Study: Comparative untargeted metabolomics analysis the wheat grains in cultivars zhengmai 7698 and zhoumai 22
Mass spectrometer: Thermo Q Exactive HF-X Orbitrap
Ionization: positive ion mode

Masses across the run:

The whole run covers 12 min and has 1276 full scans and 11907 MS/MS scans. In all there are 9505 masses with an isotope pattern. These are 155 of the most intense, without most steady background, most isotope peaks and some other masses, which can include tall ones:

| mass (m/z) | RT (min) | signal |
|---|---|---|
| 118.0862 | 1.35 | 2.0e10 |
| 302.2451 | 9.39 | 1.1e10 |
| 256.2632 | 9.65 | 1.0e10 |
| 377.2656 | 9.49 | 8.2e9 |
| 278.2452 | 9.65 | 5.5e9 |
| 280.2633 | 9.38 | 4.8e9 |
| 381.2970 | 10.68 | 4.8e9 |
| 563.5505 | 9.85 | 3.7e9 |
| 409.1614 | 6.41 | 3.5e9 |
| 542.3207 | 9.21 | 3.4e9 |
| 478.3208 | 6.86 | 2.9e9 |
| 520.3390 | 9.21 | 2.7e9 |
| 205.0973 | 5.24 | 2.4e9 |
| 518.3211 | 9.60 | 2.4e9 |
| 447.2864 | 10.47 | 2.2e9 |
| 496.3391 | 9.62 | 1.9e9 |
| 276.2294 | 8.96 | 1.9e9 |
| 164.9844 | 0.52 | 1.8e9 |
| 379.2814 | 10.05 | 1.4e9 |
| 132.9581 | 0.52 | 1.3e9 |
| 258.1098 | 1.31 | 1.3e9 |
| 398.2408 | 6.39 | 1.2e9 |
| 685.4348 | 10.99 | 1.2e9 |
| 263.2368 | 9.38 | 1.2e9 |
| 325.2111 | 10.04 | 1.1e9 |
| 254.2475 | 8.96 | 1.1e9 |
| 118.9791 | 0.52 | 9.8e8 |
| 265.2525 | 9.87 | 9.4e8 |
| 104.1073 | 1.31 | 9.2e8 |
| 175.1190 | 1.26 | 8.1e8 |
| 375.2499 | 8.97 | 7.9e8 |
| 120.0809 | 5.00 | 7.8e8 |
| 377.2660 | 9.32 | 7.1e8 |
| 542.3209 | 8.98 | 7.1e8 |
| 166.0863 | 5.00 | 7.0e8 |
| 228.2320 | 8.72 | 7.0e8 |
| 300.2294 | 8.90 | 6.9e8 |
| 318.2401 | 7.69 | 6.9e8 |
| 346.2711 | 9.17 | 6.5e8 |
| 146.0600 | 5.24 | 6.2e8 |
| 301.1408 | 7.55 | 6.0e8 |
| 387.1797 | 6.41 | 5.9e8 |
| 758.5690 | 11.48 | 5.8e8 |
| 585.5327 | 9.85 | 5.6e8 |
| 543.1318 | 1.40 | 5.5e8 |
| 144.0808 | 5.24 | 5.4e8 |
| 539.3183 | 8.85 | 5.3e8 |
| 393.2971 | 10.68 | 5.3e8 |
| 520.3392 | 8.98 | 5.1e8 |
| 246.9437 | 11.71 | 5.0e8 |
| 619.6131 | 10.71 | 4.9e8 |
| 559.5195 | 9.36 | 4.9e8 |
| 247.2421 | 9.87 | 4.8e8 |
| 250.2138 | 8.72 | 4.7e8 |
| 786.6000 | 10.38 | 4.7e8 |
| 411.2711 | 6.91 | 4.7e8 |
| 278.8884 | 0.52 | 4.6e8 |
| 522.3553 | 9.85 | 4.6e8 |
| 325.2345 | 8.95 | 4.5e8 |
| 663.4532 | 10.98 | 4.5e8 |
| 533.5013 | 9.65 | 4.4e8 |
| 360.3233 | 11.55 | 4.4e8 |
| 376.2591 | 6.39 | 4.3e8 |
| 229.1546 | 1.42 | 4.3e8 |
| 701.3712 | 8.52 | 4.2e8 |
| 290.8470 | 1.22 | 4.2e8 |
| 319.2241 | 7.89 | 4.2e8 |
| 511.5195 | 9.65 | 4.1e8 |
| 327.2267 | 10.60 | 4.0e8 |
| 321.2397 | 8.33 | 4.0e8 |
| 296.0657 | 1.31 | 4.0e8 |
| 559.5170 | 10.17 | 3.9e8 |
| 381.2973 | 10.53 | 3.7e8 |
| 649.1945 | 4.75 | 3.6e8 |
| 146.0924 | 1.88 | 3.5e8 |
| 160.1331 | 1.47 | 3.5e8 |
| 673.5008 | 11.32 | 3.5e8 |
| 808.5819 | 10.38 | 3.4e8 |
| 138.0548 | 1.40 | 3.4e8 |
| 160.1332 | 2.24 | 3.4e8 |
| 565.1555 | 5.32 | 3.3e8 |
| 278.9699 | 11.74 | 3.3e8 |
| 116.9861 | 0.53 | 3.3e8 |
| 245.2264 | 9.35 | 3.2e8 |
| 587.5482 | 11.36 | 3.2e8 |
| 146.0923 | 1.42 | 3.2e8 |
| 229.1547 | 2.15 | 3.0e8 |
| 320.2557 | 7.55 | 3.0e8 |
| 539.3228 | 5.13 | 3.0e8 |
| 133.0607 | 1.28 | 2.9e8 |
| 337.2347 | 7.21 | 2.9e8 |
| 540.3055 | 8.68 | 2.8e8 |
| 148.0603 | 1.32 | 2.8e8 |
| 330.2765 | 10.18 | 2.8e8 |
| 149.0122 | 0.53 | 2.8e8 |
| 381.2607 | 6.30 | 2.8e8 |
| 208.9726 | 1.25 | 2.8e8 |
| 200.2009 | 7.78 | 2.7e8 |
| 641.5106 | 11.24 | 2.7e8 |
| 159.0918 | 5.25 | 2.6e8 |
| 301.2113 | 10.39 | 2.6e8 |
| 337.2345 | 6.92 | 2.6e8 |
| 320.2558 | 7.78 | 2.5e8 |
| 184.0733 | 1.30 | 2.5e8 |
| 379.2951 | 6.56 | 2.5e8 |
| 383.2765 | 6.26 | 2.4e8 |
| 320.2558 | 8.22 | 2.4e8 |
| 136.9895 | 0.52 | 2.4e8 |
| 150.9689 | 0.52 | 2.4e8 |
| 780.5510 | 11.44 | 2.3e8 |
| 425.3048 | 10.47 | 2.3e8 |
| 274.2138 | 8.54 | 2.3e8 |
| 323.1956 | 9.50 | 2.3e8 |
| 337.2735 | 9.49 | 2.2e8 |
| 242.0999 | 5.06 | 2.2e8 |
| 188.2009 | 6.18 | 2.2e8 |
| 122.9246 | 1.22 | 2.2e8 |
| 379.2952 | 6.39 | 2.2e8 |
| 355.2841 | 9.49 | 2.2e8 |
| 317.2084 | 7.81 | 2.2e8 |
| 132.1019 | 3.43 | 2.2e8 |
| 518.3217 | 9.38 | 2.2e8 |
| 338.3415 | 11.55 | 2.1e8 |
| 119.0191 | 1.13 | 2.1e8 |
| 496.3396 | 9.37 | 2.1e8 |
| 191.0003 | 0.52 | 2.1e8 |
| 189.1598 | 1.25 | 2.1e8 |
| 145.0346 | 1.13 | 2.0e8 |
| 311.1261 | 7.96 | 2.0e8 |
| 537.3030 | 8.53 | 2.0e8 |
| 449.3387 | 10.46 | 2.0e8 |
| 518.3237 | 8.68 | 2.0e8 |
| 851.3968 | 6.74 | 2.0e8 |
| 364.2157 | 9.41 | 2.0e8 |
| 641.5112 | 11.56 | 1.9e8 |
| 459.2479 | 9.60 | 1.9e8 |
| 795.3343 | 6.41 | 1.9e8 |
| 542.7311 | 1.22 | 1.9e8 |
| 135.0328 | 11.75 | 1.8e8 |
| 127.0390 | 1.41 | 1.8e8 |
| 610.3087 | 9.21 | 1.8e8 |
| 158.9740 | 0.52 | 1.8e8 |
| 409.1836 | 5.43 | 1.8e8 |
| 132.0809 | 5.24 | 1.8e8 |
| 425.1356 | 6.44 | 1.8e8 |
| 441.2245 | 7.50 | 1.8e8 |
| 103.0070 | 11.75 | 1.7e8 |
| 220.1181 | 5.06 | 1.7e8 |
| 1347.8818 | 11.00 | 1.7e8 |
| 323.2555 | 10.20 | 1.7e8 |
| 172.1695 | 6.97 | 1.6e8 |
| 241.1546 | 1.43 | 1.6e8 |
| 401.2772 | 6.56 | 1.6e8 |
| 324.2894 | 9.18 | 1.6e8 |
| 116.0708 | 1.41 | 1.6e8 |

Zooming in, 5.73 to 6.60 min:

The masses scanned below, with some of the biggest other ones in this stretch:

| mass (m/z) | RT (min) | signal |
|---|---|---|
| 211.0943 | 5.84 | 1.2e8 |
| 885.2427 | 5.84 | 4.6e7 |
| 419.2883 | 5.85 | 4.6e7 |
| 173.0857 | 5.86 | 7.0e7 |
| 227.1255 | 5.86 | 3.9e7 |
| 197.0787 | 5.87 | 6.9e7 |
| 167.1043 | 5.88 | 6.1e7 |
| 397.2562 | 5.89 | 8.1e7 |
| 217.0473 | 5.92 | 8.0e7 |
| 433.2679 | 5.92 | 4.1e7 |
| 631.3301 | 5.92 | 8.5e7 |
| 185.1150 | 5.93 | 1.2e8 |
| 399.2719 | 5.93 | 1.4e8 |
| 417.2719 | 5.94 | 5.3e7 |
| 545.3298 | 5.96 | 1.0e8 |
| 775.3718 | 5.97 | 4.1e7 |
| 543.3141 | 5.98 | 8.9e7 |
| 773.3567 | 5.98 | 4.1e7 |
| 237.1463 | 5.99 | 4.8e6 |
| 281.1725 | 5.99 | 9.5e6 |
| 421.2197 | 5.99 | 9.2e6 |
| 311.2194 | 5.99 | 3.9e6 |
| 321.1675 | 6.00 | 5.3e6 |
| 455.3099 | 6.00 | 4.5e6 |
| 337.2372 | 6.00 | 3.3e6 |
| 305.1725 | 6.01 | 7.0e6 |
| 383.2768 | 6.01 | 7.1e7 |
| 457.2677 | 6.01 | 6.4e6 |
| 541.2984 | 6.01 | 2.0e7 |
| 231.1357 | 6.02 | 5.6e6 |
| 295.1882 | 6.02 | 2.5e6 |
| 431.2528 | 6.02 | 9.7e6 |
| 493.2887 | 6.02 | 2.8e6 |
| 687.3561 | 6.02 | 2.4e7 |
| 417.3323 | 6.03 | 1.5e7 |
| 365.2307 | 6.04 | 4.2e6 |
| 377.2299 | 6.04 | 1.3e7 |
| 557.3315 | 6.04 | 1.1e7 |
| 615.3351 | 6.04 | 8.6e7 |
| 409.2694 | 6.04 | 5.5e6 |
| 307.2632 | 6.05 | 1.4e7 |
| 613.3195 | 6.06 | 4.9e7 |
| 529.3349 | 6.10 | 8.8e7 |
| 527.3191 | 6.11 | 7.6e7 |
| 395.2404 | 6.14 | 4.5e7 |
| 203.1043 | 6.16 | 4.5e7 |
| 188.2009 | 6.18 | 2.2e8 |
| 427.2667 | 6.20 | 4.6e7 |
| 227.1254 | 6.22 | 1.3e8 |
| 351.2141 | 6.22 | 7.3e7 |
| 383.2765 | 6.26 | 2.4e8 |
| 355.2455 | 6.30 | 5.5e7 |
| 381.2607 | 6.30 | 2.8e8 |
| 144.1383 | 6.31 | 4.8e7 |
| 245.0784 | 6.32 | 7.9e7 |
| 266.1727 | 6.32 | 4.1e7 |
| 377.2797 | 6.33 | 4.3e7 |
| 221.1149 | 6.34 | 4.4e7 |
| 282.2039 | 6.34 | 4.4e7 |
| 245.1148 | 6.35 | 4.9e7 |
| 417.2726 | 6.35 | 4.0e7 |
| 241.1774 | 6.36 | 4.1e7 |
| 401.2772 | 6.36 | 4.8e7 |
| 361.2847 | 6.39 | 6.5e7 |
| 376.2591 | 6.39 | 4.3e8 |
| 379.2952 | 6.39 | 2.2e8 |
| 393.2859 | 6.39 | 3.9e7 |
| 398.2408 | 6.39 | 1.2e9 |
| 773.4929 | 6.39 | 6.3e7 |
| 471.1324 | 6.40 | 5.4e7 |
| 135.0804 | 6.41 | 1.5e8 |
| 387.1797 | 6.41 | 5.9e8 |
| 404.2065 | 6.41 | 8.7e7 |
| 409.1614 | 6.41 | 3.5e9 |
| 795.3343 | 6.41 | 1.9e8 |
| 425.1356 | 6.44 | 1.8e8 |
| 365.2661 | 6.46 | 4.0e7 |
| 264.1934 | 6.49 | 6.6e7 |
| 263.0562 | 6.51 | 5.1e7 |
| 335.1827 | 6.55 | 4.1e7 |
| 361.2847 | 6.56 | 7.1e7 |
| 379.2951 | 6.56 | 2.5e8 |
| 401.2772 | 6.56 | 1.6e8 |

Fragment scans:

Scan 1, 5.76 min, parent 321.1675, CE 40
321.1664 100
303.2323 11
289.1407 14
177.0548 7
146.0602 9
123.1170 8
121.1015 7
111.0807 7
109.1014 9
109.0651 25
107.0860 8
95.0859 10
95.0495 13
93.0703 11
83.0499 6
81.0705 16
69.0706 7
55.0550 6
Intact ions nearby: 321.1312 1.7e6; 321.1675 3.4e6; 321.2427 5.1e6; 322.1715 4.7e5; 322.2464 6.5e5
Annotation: C16H26NaO5+; most likely C16H26O5 as [M+Na]+. No structure assigned. This scan alone may not settle the call. The spectrum may be mixed.
Peak formulas, by exact mass: m/z 321.1664 C16H26NaO5+ precursor; m/z 289.1407 C15H22NaO4+ (CH4O lost); m/z 123.1170 C9H15+ (C7H11NaO5 lost); m/z 121.1015 C9H13+; m/z 111.0807 C7H11O+; m/z 109.1014 C8H13+; m/z 109.0651 C7H9O+; m/z 107.0860 C8H11+; m/z 95.0859 C7H11+; m/z 95.0495 C6H7O+; m/z 93.0703 C7H9+; m/z 83.0499 C5H7O+; m/z 81.0705 C6H9+; m/z 69.0706 C5H9+; m/z 55.0550 C4H7+

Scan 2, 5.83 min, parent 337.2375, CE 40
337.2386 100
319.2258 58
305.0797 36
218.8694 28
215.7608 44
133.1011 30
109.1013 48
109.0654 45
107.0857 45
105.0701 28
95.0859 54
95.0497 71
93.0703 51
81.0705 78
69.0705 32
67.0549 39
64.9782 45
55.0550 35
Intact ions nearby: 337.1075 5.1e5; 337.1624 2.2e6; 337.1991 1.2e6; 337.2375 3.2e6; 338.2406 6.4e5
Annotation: Composition C20H33O4+; not identified further.
Peak formulas, by exact mass: m/z 337.2386 C20H33O4+ precursor; m/z 133.1011 C10H13+; m/z 109.1013 C8H13+; m/z 109.0654 C7H9O+; m/z 107.0857 C8H11+; m/z 105.0701 C8H9+; m/z 95.0859 C7H11+; m/z 95.0497 C6H7O+; m/z 93.0703 C7H9+; m/z 81.0705 C6H9+; m/z 69.0705 C5H9+; m/z 67.0549 C5H7+; m/z 55.0550 C4H7+

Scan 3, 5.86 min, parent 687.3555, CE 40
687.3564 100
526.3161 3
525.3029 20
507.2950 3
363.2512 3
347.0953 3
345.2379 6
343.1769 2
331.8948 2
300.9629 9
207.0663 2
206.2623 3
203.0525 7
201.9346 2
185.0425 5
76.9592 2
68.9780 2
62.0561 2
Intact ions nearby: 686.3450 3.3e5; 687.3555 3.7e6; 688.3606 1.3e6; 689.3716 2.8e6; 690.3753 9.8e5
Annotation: C32H56NaO14+; most likely C32H56O14 as [M+Na]+. No structure assigned.
Peak formulas, by exact mass: m/z 687.3564 C32H56NaO14+ precursor; m/z 526.3161 C28H46O9+•; m/z 525.3029 C26H46NaO9+ (C6H10O5 lost); m/z 507.2950 C26H44NaO8+ (C6H12O6 lost); m/z 363.2512 C20H36NaO4+; m/z 347.0953 C12H20NaO10+; m/z 343.1769 C17H27O7+; m/z 207.0663 C11H11O4+; m/z 203.0525 C6H12NaO6+; m/z 185.0425 C6H10NaO5+

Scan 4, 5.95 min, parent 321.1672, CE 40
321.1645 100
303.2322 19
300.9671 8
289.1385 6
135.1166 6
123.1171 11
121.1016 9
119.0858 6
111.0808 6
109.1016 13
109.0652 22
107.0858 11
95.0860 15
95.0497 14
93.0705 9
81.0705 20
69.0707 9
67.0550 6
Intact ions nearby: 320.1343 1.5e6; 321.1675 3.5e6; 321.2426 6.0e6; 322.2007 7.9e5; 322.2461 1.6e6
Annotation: Low-mass fragments fit 135.1166 C10H15+, 123.1171 C9H15+, 121.1016 C9H13+, 119.0858 C9H11+, 111.0808 C7H11O+, 109.1016 C8H13+, 109.0652 C7H9O+, 107.0858 C8H11+, 95.0860 C7H11+, 95.0497 C6H7O+, 93.0705 C7H9+, 81.0705 C6H9+, 69.0707 C5H9+, 67.0550 C5H7+. The spectrum may be mixed.

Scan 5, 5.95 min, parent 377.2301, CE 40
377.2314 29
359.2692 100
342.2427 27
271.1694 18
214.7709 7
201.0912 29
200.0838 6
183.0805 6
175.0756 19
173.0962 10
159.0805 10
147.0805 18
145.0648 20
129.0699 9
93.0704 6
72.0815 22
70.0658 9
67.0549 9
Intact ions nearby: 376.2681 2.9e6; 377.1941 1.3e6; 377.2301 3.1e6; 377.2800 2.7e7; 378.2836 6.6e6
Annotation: Ion formula probably C20H34NaO5+. The spectrum may be mixed.

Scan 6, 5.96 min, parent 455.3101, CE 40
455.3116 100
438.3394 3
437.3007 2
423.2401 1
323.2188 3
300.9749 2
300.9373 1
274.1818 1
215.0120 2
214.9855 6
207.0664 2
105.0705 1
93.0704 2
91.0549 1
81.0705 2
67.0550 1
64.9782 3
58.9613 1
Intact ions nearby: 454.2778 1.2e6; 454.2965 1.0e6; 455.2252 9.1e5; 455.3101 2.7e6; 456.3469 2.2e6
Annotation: Mass differences fit H2O to 437.3007. Low-mass fragments fit 105.0705 C8H9+, 93.0704 C7H9+, 91.0549 C7H7+, 81.0705 C6H9+, 67.0550 C5H7+.

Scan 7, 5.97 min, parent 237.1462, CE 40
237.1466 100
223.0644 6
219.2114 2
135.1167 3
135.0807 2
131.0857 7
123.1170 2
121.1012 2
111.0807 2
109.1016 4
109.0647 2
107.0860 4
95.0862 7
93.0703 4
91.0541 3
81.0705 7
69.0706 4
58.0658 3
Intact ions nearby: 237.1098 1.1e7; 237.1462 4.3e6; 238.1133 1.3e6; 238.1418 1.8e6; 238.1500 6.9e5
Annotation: C12H22NaO3+; most likely C12H22O3 as [M+Na]+. No structure assigned. The spectrum may be mixed.
Peak formulas, by exact mass: m/z 237.1466 C12H22NaO3+ precursor; m/z 135.1167 C10H15+; m/z 135.0807 C9H11O+; m/z 131.0857 C10H11+; m/z 123.1170 C9H15+ (C3H7NaO3 lost); m/z 121.1012 C9H13+; m/z 111.0807 C7H11O+ (C5H11NaO2 lost); m/z 109.1016 C8H13+ (C4H9NaO3 lost); m/z 109.0647 C7H9O+; m/z 107.0860 C8H11+; m/z 95.0862 C7H11+ (C5H11NaO3 lost); m/z 93.0703 C7H9+; m/z 91.0541 C7H7+; m/z 81.0705 C6H9+ (C6H13NaO3 lost); m/z 69.0706 C5H9+ (C7H13NaO3 lost)

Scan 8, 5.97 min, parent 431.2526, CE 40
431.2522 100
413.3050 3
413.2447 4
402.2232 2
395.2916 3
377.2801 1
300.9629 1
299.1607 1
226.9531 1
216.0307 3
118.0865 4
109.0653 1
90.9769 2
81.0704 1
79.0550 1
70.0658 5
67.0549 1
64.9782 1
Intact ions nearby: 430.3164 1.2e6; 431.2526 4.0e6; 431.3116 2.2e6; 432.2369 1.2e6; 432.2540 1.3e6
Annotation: Ion formula probably C22H36N2NaO5+. Another ion of the same compound would help confirm this. The spectrum may be mixed.
Peak formulas, by exact mass: m/z 431.2522 C22H36N2NaO5+ precursor; m/z 299.1607 C14H23N2O5+ (C8H13Na lost); m/z 118.0865 C5H12NO2+; m/z 109.0653 C7H9O+; m/z 81.0704 C6H9+; m/z 79.0550 C6H7+; m/z 70.0658 C4H8N+; m/z 67.0549 C5H7+

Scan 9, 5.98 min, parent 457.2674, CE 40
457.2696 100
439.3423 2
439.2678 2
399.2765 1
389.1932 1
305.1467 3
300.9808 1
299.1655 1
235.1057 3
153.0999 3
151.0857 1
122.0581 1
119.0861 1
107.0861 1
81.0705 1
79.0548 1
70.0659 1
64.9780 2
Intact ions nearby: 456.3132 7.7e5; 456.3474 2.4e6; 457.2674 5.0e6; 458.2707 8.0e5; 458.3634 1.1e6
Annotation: Low-mass fragments fit 119.0861 C9H11+, 107.0861 C8H11+, 81.0705 C6H9+, 79.0548 C6H7+, 70.0659 C4H8N+. Ranked ion formulas (unconfirmed): C24H38N2NaO5+ 0.22.

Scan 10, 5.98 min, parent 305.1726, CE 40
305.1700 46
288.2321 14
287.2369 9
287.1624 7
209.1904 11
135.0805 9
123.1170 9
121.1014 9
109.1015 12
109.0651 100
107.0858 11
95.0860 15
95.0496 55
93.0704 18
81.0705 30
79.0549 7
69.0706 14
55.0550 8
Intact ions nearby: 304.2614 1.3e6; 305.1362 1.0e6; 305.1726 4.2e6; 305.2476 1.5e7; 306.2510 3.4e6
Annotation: C16H26NaO4+; most likely C16H26O4 as [M+Na]+. No structure assigned. The spectrum may be mixed.
Peak formulas, by exact mass: m/z 305.1700 C16H26NaO4+ precursor; m/z 287.1624 C16H24NaO3+ (H2O lost); m/z 209.1904 C14H25O+ (C2HNaO3 lost); m/z 135.0805 C9H11O+ (C7H15NaO3 lost); m/z 123.1170 C9H15+ (C7H11NaO4 lost); m/z 121.1014 C9H13+ (C7H13NaO4 lost); m/z 109.1015 C8H13+ (C8H13NaO4 lost); m/z 109.0651 C7H9O+ (C9H17NaO3 lost); m/z 107.0858 C8H11+ (C8H15NaO4 lost); m/z 95.0860 C7H11+; m/z 95.0496 C6H7O+; m/z 93.0704 C7H9+; m/z 81.0705 C6H9+; m/z 79.0549 C6H7+; m/z 69.0706 C5H9+; m/z 55.0550 C4H7+

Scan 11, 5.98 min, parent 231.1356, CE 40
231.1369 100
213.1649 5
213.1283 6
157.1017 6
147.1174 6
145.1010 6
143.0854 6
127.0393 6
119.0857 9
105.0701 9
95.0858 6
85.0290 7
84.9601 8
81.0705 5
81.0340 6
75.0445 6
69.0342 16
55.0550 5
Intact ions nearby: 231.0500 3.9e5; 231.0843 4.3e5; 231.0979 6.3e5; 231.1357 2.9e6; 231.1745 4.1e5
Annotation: Low-mass fragments fit 157.1017 C12H13+, 147.1174 C11H15+, 127.0393 C6H7O3+, 119.0857 C9H11+, 105.0701 C8H9+, 95.0858 C7H11+, 85.0290 C4H5O2+, 81.0705 C6H9+, 81.0340 C5H5O+, 75.0445 C3H7O2+, 69.0342 C4H5O+, 55.0550 C4H7+. Ranked ion formulas (unconfirmed): C13H20NaO2+ 0.27.

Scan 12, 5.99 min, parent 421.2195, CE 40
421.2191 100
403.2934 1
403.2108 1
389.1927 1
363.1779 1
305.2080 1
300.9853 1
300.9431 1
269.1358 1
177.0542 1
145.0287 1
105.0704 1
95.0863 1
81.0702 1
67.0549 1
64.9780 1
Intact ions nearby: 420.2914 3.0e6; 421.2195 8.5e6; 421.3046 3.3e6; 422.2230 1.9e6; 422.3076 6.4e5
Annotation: Ion formula probably C21H34NaO7+.
Peak formulas, by exact mass: m/z 421.2191 C21H34NaO7+ precursor; m/z 403.2108 C21H32NaO6+ (H2O lost); m/z 363.1779 C18H28NaO6+ (C3H6O lost); m/z 269.1358 C12H22NaO5+ (C9H12O2 lost); m/z 177.0542 C10H9O3+; m/z 145.0287 C9H5O2+; m/z 105.0704 C8H9+; m/z 95.0863 C7H11+; m/z 81.0702 C6H9+; m/z 67.0549 C5H7+

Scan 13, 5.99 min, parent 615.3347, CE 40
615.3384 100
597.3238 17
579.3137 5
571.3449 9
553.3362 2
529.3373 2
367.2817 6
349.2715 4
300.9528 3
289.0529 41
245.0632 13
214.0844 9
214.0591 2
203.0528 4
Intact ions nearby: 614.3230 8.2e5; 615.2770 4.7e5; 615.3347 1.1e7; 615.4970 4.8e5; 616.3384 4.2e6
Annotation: C29H52NaO12+; most likely C29H52O12 as [M+Na]+. No structure assigned.
Peak formulas, by exact mass: m/z 615.3384 C29H52NaO12+ precursor; m/z 597.3238 C29H50NaO11+ (H2O lost); m/z 571.3449 C28H52NaO10+ (CO2 lost); m/z 553.3362 C28H50NaO9+ (CH2O3 lost); m/z 529.3373 C26H50NaO9+ (C3H2O3 lost); m/z 367.2817 C20H40NaO4+; m/z 349.2715 C20H38NaO3+; m/z 289.0529 C9H14NaO9+; m/z 245.0632 C8H14NaO7+; m/z 214.0844 C10H14O5+•; m/z 203.0528 C6H12NaO6+

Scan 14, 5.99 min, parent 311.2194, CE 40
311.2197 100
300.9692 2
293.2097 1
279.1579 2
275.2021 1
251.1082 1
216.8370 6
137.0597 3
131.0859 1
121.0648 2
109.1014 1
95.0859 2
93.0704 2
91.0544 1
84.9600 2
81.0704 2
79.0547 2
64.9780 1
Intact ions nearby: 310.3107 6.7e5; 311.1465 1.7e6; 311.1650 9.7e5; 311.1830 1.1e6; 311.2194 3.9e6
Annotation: Low-mass fragments fit 109.1014 C8H13+, 95.0859 C7H11+, 93.0704 C7H9+, 91.0544 C7H7+, 81.0704 C6H9+, 79.0547 C6H7+. The spectrum may be mixed.

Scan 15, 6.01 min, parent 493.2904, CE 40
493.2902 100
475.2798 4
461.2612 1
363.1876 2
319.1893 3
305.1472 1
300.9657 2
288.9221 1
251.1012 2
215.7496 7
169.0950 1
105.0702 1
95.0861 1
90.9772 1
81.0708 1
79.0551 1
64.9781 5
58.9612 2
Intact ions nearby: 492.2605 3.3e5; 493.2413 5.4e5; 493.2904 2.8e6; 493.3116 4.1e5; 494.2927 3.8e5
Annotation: Mass differences fit H2O to 475.2798. Low-mass fragments fit 105.0702 C8H9+, 95.0861 C7H11+, 81.0708 C6H9+, 79.0551 C6H7+.

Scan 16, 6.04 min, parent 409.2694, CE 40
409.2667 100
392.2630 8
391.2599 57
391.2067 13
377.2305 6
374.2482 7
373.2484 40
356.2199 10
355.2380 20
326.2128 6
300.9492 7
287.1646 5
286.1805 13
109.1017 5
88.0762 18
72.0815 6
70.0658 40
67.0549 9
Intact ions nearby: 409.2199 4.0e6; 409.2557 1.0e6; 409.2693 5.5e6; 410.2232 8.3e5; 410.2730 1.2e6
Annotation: Mass differences fit H2O to 391.2599, 2 H2O to 373.2484, 3 H2O to 355.2380. Ranked ion formulas (unconfirmed): C22H37N2O5+ 0.96. If right, neutral C22H36N2O5, [M+H]+. Under C22H37N2O5+: assigned product ions: 391.2599 C22H35N2O4+, 373.2484 C22H33N2O3+, 355.2380 C22H31N2O2+, 326.2128 C21H28NO2+, 109.1017 C8H13+, 88.0762 C4H10NO+, 72.0815 C4H10N+, 70.0658 C4H8N+, 67.0549 C5H7+. The spectrum may be mixed.

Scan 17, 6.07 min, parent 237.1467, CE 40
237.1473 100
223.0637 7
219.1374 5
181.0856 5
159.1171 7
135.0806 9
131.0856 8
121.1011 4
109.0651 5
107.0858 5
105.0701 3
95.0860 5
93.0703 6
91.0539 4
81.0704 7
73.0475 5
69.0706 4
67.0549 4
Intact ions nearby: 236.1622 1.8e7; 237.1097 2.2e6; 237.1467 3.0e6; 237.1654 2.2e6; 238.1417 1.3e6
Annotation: C12H22NaO3+; most likely C12H22O3 as [M+Na]+. No structure assigned. This scan alone may not settle the call. The spectrum may be mixed.
Peak formulas, by exact mass: m/z 237.1473 C12H22NaO3+ precursor; m/z 159.1171 C12H15+; m/z 135.0806 C9H11O+; m/z 131.0856 C10H11+; m/z 121.1011 C9H13+; m/z 109.0651 C7H9O+; m/z 107.0858 C8H11+; m/z 105.0701 C8H9+; m/z 95.0860 C7H11+ (C5H11NaO3 lost); m/z 93.0703 C7H9+; m/z 91.0539 C7H7+; m/z 81.0704 C6H9+ (C6H13NaO3 lost); m/z 69.0706 C5H9+ (C7H13NaO3 lost); m/z 67.0549 C5H7+ (C7H15NaO3 lost)

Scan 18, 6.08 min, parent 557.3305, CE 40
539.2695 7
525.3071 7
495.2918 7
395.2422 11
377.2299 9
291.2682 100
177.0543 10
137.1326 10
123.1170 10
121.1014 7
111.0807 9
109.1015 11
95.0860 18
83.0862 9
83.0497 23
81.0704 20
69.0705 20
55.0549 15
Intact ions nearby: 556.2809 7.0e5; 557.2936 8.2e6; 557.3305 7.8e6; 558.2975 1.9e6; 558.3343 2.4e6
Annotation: Low-mass fragments fit 137.1326 C10H17+, 123.1170 C9H15+, 121.1014 C9H13+, 111.0807 C7H11O+, 109.1015 C8H13+, 95.0860 C7H11+, 83.0862 C6H11+, 83.0497 C5H7O+, 81.0704 C6H9+, 69.0705 C5H9+, 55.0549 C4H7+. Ranked ion formulas (unconfirmed): C29H49O10+ 0.31. The spectrum may be mixed.

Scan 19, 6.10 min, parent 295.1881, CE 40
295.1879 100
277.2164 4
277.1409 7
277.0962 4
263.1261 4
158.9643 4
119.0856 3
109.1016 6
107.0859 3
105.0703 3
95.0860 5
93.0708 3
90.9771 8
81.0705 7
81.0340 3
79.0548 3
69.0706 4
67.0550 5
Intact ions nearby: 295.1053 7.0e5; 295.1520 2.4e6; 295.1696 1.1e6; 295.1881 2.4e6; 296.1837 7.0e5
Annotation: Low-mass fragments fit 109.1016 C8H13+, 95.0860 C7H11+, 93.0708 C7H9+, 81.0705 C6H9+, 81.0340 C5H5O+, 79.0548 C6H7+, 69.0706 C5H9+, 67.0550 C5H7+. The spectrum may be mixed.

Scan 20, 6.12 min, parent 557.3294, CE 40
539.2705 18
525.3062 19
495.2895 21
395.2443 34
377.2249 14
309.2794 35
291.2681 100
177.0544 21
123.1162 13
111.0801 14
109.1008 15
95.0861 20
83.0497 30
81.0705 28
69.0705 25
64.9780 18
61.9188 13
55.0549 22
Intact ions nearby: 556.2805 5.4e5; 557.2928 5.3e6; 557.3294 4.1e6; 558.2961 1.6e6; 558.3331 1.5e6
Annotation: Low-mass fragments fit 109.1008 C8H13+, 95.0861 C7H11+, 83.0497 C5H7O+, 81.0705 C6H9+, 69.0705 C5H9+, 55.0549 C4H7+. The spectrum may be mixed.

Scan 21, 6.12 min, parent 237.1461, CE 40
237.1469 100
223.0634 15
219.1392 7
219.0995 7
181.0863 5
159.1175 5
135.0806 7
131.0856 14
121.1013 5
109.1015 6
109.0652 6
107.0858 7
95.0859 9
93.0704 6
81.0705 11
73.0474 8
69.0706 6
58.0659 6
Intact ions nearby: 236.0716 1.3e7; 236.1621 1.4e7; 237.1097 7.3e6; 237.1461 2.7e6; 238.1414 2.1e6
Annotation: C12H22NaO3+; most likely C12H22O3 as [M+Na]+. No structure assigned. The spectrum may be mixed.
Peak formulas, by exact mass: m/z 237.1469 C12H22NaO3+ precursor; m/z 159.1175 C12H15+; m/z 135.0806 C9H11O+; m/z 131.0856 C10H11+; m/z 121.1013 C9H13+; m/z 109.1015 C8H13+ (C4H9NaO3 lost); m/z 109.0652 C7H9O+; m/z 107.0858 C8H11+; m/z 95.0859 C7H11+ (C5H11NaO3 lost); m/z 93.0704 C7H9+; m/z 81.0705 C6H9+ (C6H13NaO3 lost); m/z 69.0706 C5H9+ (C7H13NaO3 lost)

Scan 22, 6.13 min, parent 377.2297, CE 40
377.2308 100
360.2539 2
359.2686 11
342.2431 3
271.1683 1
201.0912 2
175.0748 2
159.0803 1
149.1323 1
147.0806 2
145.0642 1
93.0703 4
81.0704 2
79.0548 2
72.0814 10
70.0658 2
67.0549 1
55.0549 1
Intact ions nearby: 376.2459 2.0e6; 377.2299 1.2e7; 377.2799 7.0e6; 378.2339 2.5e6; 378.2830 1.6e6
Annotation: Low-mass fragments fit 149.1323 C11H17+, 93.0703 C7H9+, 81.0704 C6H9+, 79.0548 C6H7+, 72.0814 C4H10N+, 70.0658 C4H8N+, 67.0549 C5H7+, 55.0549 C4H7+.

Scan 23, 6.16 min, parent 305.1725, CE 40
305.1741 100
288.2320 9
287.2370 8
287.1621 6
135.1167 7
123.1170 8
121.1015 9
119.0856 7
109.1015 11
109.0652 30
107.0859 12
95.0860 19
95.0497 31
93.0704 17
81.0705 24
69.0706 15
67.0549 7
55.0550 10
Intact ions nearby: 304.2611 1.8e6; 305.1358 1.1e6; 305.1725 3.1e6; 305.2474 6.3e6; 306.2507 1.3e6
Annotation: C16H26NaO4+; most likely C16H26O4 as [M+Na]+. No structure assigned. The spectrum may be mixed.
Peak formulas, by exact mass: m/z 305.1741 C16H26NaO4+ precursor; m/z 287.1621 C16H24NaO3+ (H2O lost); m/z 135.1167 C10H15+ (C6H11NaO4 lost); m/z 123.1170 C9H15+ (C7H11NaO4 lost); m/z 121.1015 C9H13+ (C7H13NaO4 lost); m/z 119.0856 C9H11+ (C7H15NaO4 lost); m/z 109.1015 C8H13+ (C8H13NaO4 lost); m/z 109.0652 C7H9O+ (C9H17NaO3 lost); m/z 107.0859 C8H11+ (C8H15NaO4 lost); m/z 95.0860 C7H11+; m/z 95.0497 C6H7O+; m/z 93.0704 C7H9+; m/z 81.0705 C6H9+; m/z 69.0706 C5H9+; m/z 67.0549 C5H7+; m/z 55.0550 C4H7+

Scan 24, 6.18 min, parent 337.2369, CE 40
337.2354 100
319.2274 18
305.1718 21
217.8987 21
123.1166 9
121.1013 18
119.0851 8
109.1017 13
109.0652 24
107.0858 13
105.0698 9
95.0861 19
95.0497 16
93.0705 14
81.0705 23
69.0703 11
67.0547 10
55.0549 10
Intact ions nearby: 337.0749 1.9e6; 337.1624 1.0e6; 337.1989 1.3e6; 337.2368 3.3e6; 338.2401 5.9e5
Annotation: Mass differences fit H2O to 319.2274. Low-mass fragments fit 123.1166 C9H15+, 121.1013 C9H13+, 119.0851 C9H11+, 109.1017 C8H13+, 109.0652 C7H9O+, 107.0858 C8H11+, 105.0698 C8H9+, 95.0861 C7H11+, 95.0497 C6H7O+, 93.0705 C7H9+, 81.0705 C6H9+, 69.0703 C5H9+, 67.0547 C5H7+, 55.0549 C4H7+. The spectrum may be mixed.

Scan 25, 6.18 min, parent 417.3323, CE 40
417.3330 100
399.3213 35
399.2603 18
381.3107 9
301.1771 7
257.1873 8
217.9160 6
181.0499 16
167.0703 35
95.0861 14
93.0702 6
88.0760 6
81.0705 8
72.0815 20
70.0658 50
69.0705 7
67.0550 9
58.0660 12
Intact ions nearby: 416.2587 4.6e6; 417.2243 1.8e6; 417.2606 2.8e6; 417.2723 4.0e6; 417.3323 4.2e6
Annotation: Ion formula probably C22H45N2O5+. Another ion of the same compound would help confirm this. The spectrum may be mixed.
Peak formulas, by exact mass: m/z 417.3330 C22H45N2O5+ precursor; m/z 399.3213 C22H43N2O4+ (H2O lost); m/z 381.3107 C22H41N2O3+ (2 H2O lost); m/z 257.1873 C13H25N2O3+ (C9H20O2 lost); m/z 181.0499 C9H9O4+; m/z 167.0703 C9H11O3+; m/z 95.0861 C7H11+; m/z 93.0702 C7H9+; m/z 88.0760 C4H10NO+; m/z 81.0705 C6H9+; m/z 72.0815 C4H10N+; m/z 70.0658 C4H8N+; m/z 69.0705 C5H9+; m/z 67.0550 C5H7+; m/z 58.0660 C3H8N+

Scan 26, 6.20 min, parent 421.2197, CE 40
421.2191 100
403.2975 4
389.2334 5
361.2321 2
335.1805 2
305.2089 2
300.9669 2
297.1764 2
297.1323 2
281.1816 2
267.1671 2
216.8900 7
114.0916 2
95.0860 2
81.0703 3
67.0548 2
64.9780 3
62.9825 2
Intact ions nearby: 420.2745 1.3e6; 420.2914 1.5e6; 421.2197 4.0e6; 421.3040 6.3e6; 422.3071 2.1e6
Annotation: Ion formula probably C21H34NaO7+. Another ion of the same compound would help confirm this. The spectrum may be mixed.

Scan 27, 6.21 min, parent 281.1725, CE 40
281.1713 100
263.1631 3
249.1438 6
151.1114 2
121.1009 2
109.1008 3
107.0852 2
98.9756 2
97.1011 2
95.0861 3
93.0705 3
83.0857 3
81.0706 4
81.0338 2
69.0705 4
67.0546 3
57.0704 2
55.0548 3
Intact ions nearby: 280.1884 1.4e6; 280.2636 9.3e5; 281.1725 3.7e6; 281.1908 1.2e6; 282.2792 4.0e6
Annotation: Mass differences fit H2O to 263.1631. Low-mass fragments fit 121.1009 C9H13+, 109.1008 C8H13+, 107.0852 C8H11+, 97.1011 C7H13+, 95.0861 C7H11+, 83.0857 C6H11+, 81.0706 C6H9+, 81.0338 C5H5O+, 69.0705 C5H9+, 67.0546 C5H7+, 57.0704 C4H9+, 55.0548 C4H7+.

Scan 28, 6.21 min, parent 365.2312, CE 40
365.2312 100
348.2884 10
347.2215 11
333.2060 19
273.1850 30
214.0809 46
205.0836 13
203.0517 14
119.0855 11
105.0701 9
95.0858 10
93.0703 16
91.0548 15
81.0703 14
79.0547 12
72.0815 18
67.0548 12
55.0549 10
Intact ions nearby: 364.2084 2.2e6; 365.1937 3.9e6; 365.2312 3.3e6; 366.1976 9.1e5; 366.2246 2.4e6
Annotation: Mass differences fit CH4O to 333.2060. Low-mass fragments fit 119.0855 C9H11+, 105.0701 C8H9+, 95.0858 C7H11+, 93.0703 C7H9+, 91.0548 C7H7+, 81.0703 C6H9+, 79.0547 C6H7+, 72.0815 C4H10N+, 67.0548 C5H7+, 55.0549 C4H7+. The spectrum may be mixed.

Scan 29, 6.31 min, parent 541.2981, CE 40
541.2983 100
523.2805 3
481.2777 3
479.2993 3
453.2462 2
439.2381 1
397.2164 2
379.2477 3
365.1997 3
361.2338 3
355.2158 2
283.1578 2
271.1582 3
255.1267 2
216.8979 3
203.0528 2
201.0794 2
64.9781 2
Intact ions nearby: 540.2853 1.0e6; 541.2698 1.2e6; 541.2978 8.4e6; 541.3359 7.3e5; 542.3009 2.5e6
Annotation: Mass differences fit C2H4O2 to 481.2777, C6H10O5 to 379.2477.

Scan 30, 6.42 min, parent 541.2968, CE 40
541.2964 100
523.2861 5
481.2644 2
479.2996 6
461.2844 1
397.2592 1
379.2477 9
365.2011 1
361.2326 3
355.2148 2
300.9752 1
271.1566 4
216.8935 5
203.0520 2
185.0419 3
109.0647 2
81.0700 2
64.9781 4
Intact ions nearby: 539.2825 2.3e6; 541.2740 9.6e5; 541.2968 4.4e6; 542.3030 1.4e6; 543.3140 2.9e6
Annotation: Mass differences fit H2O to 523.2861. Low-mass fragments fit 81.0700 C6H9+.

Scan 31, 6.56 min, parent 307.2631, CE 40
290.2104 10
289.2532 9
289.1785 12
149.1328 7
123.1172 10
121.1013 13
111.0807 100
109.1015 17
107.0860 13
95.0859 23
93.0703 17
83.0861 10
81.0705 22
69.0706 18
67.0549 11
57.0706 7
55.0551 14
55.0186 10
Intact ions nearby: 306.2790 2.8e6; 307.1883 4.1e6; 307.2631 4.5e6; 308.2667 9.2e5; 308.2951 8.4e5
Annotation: Composition C20H35O2+; not identified further.
Peak formulas, by exact mass: m/z 289.2532 C20H33O+ (H2O lost); m/z 149.1328 C11H17+ (C9H18O2 lost); m/z 123.1172 C9H15+ (C11H20O2 lost); m/z 121.1013 C9H13+ (C11H22O2 lost); m/z 111.0807 C7H11O+ (C13H24O lost); m/z 109.1015 C8H13+ (C12H22O2 lost); m/z 107.0860 C8H11+; m/z 95.0859 C7H11+; m/z 93.0703 C7H9+; m/z 83.0861 C6H11+; m/z 81.0705 C6H9+; m/z 69.0706 C5H9+; m/z 67.0549 C5H7+; m/z 57.0706 C4H9+; m/z 55.0551 C4H7+; m/z 55.0186 C3H3O+

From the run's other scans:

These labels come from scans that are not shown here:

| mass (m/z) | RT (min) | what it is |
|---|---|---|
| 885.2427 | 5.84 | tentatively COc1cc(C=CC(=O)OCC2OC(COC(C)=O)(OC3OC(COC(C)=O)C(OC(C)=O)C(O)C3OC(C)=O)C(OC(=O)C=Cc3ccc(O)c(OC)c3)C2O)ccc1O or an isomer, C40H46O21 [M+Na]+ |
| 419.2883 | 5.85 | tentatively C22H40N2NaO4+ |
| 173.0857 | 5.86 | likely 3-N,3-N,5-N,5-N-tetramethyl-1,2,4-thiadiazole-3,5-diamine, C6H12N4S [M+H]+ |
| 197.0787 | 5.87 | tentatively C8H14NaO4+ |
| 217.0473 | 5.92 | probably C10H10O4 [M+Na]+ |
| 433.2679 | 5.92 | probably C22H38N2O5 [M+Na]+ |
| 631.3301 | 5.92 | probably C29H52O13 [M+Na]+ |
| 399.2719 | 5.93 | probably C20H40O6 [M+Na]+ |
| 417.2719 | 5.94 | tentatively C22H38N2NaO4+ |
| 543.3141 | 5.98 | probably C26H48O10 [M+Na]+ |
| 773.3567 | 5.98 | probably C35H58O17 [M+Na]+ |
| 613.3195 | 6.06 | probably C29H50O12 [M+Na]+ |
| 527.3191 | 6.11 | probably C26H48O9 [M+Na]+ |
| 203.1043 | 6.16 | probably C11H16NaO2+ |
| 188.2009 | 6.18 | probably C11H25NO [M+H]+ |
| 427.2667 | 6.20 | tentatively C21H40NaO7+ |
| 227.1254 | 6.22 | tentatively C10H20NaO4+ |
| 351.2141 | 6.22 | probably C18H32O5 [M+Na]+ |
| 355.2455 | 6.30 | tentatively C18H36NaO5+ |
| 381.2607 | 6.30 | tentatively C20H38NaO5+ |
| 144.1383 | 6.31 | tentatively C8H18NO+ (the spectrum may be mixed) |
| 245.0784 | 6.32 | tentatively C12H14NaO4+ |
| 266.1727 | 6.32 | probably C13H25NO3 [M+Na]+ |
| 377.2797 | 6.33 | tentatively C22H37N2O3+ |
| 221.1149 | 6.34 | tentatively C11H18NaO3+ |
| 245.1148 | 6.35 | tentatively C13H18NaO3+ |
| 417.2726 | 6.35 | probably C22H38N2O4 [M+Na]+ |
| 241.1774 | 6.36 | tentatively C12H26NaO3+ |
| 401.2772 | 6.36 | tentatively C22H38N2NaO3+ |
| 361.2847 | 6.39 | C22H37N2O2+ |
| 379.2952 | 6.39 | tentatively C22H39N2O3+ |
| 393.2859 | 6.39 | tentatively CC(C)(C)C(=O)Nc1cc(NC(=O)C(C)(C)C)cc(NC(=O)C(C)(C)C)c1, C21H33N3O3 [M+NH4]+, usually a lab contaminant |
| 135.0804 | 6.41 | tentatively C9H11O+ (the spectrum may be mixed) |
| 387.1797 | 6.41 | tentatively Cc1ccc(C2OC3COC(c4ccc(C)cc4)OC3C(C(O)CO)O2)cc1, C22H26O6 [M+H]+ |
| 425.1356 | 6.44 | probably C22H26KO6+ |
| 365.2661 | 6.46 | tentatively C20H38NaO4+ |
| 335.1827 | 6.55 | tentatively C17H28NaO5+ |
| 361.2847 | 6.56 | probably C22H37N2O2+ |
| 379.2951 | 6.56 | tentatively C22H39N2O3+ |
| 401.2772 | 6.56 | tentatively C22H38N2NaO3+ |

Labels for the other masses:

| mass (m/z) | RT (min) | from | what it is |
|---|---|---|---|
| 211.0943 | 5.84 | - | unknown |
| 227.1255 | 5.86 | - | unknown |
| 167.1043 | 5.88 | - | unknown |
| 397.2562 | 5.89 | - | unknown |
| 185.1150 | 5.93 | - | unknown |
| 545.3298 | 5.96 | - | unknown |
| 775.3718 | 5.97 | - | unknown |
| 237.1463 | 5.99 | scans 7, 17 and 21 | probably C12H22O3 [M+Na]+ (the spectrum may be mixed) |
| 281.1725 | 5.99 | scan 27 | unknown |
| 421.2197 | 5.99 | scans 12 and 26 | tentatively C21H34NaO7+ |
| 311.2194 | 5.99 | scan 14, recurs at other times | unknown (perhaps background, or a peak's tail) |
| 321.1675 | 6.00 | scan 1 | probably C16H26O5 [M+Na]+ (the spectrum may be mixed) |
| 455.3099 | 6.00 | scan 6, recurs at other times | unknown (perhaps background, or a peak's tail) |
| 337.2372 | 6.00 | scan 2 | C20H33O4+ |
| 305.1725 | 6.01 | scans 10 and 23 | probably C16H26O4 [M+Na]+ (the spectrum may be mixed) |
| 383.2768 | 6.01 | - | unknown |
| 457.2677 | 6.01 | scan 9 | unknown |
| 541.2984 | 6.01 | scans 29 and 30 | unknown |
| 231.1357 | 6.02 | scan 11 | unknown |
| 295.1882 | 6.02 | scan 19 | unknown |
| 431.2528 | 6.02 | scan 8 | tentatively C22H36N2NaO5+ (the spectrum may be mixed) |
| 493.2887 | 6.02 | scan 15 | unknown |
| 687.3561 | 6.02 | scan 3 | probably C32H56O14 [M+Na]+ |
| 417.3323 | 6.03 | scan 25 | tentatively C22H45N2O5+ (the spectrum may be mixed) |
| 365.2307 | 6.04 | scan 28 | unknown |
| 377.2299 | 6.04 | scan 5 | tentatively C20H34NaO5+ (the spectrum may be mixed) |
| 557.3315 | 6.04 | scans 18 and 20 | unknown |
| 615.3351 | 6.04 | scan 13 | probably C29H52O12 [M+Na]+ |
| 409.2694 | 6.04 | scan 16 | unknown |
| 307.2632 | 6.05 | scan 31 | C20H35O2+ |
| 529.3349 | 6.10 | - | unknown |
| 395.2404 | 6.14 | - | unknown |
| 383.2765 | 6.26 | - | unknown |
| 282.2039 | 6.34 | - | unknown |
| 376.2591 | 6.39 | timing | probably [M+H]+ of the molecule that gives 393.2859 (C21H33N3O3), usually a lab contaminant |
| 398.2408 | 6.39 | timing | probably [M+Na]+ of the molecule that gives 393.2859 (C21H33N3O3), usually a lab contaminant |
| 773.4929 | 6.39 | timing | probably [2M+Na]+ of the molecule that gives 393.2859 (C21H33N3O3), usually a lab contaminant |
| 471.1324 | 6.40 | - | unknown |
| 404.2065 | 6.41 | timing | probably [M+NH4]+ of the molecule that gives 387.1797 (C22H26O6) |
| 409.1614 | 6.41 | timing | probably [M+Na]+ of the molecule that gives 387.1797 (C22H26O6) |
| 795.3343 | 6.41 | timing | probably [2M+Na]+ of the molecule that gives 387.1797 (C22H26O6) |
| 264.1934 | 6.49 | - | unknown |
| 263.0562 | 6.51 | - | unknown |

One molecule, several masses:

- At 6.39 min, 4 masses probably come from one molecule, tentatively CC(C)(C)C(=O)Nc1cc(NC(=O)C(C)(C)C)cc(NC(=O)C(C)(C)C)c1 (C21H33N3O3), usually a lab contaminant: 393.2859 [M+NH4]+, 376.2591 [M+H]+, 398.2408 [M+Na]+ and 773.4929 [2M+Na]+.
- At 6.41 min, 4 masses probably come from one molecule, tentatively Cc1ccc(C2OC3COC(c4ccc(C)cc4)OC3C(C(O)CO)O2)cc1 (C22H26O6): 387.1797 [M+H]+, 409.1614 [M+Na]+, 404.2065 [M+NH4]+ and 795.3343 [2M+Na]+.